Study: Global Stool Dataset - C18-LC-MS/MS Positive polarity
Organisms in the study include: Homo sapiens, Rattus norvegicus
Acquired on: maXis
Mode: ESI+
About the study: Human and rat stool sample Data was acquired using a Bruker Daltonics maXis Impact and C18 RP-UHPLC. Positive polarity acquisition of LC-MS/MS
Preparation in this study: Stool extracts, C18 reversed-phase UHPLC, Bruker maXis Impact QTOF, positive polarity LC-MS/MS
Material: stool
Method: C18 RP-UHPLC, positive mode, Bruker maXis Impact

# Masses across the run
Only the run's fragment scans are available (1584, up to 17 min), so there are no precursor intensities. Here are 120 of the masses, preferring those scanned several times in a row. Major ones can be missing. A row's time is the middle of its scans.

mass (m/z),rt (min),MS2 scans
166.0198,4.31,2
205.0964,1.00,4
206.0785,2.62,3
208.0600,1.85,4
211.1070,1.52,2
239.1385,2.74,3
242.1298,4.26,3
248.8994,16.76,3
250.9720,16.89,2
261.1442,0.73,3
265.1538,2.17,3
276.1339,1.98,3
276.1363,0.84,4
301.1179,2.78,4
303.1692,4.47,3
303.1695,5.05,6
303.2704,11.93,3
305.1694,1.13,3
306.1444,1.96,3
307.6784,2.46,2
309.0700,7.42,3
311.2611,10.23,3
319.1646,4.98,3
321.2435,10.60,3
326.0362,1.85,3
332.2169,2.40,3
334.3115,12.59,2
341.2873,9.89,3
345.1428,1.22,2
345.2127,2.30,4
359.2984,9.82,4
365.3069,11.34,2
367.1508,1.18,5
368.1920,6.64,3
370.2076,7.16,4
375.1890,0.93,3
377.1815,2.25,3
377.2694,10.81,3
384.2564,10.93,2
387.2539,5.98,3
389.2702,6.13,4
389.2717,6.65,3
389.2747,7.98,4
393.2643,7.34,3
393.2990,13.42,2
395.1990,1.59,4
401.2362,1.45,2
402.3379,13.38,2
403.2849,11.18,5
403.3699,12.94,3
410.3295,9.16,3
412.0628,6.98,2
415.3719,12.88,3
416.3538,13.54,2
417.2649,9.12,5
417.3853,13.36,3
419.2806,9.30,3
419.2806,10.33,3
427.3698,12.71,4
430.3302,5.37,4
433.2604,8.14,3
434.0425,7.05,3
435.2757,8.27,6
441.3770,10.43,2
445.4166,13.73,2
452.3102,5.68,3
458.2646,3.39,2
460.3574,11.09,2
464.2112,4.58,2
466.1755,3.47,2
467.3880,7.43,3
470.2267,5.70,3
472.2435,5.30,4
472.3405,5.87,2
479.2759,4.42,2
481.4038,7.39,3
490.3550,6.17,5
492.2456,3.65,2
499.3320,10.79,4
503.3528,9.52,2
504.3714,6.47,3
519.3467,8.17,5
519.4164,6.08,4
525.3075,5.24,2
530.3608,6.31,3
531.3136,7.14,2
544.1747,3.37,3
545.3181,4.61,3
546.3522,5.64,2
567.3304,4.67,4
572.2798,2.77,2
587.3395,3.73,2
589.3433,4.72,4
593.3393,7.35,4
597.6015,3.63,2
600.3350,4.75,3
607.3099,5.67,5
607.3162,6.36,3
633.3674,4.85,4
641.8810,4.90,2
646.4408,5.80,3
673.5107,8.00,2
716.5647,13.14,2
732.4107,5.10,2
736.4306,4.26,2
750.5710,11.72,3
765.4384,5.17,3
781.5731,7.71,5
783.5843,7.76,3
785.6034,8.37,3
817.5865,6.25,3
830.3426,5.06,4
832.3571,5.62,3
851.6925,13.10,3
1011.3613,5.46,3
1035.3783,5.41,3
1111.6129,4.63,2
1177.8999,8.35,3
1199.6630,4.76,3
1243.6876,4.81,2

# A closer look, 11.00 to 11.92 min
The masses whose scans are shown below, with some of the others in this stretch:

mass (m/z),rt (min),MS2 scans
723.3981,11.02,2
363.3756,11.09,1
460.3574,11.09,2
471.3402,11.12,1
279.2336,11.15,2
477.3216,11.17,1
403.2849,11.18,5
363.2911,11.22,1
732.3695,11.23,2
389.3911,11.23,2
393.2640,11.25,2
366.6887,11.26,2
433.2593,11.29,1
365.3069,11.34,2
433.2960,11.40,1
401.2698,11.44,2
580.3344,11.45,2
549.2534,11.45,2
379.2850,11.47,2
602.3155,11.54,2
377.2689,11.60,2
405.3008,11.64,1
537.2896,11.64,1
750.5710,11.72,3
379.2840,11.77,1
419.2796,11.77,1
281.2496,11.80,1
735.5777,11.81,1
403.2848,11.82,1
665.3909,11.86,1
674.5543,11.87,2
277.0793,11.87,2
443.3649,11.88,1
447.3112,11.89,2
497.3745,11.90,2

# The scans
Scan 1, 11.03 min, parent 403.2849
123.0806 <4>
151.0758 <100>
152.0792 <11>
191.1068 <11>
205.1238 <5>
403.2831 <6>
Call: Composition C25H39O4+; not identified further.
Peak assignments:
- 123.0806 C8H11O+
- 151.0758 C9H11O2+
- 191.1068 C12H15O2+
- 205.1238 C13H17O2+
- 403.2831 C25H39O4+ (precursor)

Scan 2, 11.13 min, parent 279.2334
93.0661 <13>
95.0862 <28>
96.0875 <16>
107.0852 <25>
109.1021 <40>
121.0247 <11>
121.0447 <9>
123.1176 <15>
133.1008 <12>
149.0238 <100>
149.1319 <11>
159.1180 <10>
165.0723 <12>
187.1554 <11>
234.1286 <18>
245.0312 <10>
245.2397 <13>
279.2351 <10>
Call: Tentative composition C18H31O2+. Much of the strong signal is not assigned to this ion.

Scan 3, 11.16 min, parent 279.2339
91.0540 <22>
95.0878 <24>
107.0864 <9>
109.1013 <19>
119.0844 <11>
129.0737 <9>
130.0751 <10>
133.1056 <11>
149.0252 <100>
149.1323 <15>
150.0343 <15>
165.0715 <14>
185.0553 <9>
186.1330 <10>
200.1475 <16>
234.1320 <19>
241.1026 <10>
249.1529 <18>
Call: Tentative composition C18H31O2+. Much of the strong signal is not assigned to this ion.

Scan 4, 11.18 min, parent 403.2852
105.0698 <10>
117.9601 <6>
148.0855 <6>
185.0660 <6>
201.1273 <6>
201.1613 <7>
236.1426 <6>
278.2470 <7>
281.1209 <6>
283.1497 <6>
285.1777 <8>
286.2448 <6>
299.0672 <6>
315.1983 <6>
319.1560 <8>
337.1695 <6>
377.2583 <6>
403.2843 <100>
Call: Tentative composition C25H39O4+. A better scan would help confirm this.

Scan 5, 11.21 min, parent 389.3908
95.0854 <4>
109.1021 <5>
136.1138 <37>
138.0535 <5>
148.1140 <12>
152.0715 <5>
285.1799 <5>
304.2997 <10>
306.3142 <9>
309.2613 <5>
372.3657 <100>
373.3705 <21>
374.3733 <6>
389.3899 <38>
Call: Candidate ion formulas, none certain: C26H49N2+, score 0.92. Top candidate: [M+H]+ of C26H48N2. Under C26H49N2+: fragment formulas: 372.3657 C26H46N+, 306.3142 C21H40N+, 304.2997 C21H38N+, 148.1140 C10H14N+, 136.1138 C9H14N+, 109.1021 C8H13+, 95.0854 C7H11+. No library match.

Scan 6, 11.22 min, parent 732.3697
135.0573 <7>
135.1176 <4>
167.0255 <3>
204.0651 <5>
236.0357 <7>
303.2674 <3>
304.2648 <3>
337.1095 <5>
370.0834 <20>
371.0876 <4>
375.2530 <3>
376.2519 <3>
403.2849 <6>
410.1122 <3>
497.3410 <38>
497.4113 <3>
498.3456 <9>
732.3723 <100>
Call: Low-mass fragments fit 135.1176 C10H15+. No confident formula. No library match.

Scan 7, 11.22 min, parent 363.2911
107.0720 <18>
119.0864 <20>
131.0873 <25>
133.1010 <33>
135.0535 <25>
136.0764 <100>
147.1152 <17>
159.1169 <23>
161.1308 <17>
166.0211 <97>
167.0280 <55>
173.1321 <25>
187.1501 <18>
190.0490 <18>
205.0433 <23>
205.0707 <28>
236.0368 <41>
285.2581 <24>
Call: Composition C23H39O3+; not identified further. A better scan would help confirm this. Much of the strong signal is not assigned to this ion.

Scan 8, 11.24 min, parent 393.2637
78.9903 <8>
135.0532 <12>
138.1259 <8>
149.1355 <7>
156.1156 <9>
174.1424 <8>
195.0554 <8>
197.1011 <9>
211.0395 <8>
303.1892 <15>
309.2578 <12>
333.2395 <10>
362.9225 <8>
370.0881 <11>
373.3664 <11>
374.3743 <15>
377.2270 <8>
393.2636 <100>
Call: Tentative composition C23H37O5+. A better scan would help confirm this.

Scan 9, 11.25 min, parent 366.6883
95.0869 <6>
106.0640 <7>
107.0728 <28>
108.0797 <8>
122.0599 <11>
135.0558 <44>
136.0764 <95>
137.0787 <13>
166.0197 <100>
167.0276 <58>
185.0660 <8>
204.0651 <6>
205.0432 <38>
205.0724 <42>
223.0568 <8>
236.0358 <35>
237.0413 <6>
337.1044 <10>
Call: Low-mass fragments fit 95.0869 C7H11+. No confident formula. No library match.

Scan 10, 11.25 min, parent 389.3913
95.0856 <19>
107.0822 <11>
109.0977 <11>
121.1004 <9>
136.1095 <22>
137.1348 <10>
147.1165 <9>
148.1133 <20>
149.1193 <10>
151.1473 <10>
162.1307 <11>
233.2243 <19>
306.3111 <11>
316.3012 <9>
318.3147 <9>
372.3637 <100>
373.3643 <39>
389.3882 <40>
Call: Precursor loses NH3 to 372.3637. Low-mass fragments fit 148.1133 C10H14N+. No confident formula. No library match.

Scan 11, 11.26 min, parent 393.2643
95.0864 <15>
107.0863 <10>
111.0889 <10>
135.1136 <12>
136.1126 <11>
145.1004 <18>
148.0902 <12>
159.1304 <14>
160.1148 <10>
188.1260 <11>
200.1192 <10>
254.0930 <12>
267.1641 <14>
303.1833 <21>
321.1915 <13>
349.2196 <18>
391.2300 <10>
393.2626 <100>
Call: Tentative composition C23H37O5+. A better scan would help confirm this.

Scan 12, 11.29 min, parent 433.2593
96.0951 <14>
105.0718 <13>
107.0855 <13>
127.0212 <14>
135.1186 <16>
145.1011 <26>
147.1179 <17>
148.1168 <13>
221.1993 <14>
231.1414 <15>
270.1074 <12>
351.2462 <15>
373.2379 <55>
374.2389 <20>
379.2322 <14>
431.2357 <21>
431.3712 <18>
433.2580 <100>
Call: Tentative composition C25H37O6+. A better scan would help confirm this. Much of the strong signal is not assigned to this ion.

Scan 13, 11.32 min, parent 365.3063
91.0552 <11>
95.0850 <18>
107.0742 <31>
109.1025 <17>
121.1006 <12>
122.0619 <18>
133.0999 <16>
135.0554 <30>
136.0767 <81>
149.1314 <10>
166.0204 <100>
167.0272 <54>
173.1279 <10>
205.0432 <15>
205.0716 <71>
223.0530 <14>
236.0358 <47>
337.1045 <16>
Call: Composition C23H41O3+; not identified further. A better scan would help confirm this. Much of the strong signal is not assigned to this ion.

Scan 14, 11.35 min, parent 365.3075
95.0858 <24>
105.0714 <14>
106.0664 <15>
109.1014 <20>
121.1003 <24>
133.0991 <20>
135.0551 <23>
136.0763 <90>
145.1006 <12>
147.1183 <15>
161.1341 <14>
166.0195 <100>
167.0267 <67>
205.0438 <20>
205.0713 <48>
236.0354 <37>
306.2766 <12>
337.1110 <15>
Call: Composition C23H41O3+; not identified further. A better scan would help confirm this. Much of the strong signal is not assigned to this ion.

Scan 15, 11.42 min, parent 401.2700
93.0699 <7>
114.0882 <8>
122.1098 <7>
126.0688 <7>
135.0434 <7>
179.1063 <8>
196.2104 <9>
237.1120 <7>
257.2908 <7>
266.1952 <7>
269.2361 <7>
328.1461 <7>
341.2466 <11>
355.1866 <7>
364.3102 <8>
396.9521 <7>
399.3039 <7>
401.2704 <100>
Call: Tentative composition C25H37O4+. A better scan would help confirm this.

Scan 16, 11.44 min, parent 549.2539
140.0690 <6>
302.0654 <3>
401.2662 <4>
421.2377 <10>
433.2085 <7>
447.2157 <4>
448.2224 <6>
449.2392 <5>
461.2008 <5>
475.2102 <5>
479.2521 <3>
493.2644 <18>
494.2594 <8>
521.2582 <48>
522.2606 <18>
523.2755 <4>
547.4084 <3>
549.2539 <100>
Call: Tentative composition C33H33N4O4+.
Peak assignments:
- 449.2392 C29H29N4O+
- 461.2008 C29H25N4O2+ (C4H8O2 lost)
- 493.2644 C31H33N4O2+ (C2O2 lost)
- 521.2582 C32H33N4O3+ (CO lost)
- 549.2539 C33H33N4O4+ (precursor)

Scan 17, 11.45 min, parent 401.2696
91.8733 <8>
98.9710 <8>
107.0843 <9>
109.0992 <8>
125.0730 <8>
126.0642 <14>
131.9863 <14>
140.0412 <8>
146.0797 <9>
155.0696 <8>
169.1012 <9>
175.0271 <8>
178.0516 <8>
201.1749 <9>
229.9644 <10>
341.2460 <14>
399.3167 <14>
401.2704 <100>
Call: Tentative composition C25H37O4+. A better scan would help confirm this.

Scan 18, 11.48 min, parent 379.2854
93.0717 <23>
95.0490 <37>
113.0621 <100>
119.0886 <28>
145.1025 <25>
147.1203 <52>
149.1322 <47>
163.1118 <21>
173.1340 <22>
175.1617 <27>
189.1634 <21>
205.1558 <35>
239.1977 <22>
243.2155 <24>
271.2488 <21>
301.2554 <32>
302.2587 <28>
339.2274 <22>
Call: Low-mass fragments fit 173.1340 C13H17+, 145.1025 C11H13+, 93.0717 C7H9+. No confident formula. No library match.

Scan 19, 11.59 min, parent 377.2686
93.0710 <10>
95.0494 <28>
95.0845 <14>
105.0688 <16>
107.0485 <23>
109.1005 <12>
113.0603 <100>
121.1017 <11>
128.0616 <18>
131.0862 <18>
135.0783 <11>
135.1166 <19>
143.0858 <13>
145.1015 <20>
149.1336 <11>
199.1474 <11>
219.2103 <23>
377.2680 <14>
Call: Low-mass fragments fit 149.1336 C11H17+, 131.0862 C10H11+, 121.1017 C9H13+, 93.0710 C7H9+. Candidate ion formulas, none certain: C23H37O4+, score 0.29. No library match.

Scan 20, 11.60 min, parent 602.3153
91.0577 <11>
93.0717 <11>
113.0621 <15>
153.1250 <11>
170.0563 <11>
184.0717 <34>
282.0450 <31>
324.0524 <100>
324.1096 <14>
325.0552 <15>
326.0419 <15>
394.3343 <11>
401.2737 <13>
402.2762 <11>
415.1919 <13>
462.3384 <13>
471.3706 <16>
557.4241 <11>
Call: Low-mass fragments fit 93.0717 C7H9+. Candidate ion formulas, none certain: C31H49NNaO7S+, score 0.11. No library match.

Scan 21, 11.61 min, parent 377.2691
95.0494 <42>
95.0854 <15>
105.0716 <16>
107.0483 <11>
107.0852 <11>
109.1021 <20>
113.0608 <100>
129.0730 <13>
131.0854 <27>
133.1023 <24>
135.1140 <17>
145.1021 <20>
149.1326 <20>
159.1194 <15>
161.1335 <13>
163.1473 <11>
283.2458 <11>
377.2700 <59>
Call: Low-mass fragments fit 161.1335 C12H17+, 145.1021 C11H13+, 133.1023 C10H13+, 109.1021 C8H13+. Candidate ion formulas, none certain: C21H38NaO4+, score 0.08. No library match.

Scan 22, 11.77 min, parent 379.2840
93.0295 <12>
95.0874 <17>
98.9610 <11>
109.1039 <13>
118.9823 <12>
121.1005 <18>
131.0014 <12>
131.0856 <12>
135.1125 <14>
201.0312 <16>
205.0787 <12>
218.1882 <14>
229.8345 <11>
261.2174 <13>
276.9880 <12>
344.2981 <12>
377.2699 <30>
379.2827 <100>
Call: Composition C21H40NaO4+; not identified further. This ion alone may not settle the call.

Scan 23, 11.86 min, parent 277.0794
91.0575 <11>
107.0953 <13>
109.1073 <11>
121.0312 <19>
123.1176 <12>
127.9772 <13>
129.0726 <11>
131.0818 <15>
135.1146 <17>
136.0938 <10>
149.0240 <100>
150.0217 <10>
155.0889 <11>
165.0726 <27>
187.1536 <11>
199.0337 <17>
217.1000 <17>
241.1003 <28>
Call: Precursor loses HCl to 241.1003. Candidate ion formulas, none certain: C11H18ClN2O2S+, score 0.10. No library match.

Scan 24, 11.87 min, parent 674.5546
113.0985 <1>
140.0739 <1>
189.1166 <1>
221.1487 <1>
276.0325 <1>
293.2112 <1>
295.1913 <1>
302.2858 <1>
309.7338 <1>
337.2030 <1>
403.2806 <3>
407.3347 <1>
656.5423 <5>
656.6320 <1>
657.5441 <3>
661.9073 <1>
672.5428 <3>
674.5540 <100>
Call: Reads as inorganic or metal-containing ion. A better scan would help confirm this.

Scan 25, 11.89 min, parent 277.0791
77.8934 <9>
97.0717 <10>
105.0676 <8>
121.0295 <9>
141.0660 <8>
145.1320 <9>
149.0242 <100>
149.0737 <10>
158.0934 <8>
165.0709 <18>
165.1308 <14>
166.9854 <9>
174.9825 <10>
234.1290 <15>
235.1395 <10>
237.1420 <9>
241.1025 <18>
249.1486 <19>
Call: Precursor loses HCl to 241.1025. Candidate ion formulas, none certain: C11H18ClN2O2S+, score 0.08. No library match.

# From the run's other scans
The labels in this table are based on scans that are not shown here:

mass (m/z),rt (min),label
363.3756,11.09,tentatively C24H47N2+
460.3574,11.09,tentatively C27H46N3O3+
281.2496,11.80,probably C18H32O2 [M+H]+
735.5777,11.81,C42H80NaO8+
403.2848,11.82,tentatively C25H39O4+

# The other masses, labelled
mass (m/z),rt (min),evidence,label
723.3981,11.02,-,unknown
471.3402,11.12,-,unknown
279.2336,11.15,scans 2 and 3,tentatively C18H31O2+ (the spectrum may be mixed)
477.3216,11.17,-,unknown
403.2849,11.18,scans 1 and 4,C25H39O4+
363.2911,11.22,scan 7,probably C23H39O3+ (the spectrum may be mixed)
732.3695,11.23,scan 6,unknown
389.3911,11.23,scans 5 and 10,unknown
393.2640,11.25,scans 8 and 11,tentatively C23H37O5+
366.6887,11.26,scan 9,unknown
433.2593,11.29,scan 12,tentatively C25H37O6+ (the spectrum may be mixed)
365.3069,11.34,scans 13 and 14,probably C23H41O3+ (the spectrum may be mixed)
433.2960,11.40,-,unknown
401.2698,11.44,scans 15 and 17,tentatively C25H37O4+
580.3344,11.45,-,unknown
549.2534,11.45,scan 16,tentatively C33H33N4O4+
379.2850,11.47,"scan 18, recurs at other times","unknown (perhaps background, or a peak's tail)"
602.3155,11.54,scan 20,unknown
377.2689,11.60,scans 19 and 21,unknown
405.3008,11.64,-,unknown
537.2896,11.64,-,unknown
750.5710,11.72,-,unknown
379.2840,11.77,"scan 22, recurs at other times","probably C21H40NaO4+ (perhaps background, or a peak's tail)"
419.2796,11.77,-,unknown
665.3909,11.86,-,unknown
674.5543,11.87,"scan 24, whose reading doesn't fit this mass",unknown
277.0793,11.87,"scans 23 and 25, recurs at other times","unknown (perhaps background, or a peak's tail)"
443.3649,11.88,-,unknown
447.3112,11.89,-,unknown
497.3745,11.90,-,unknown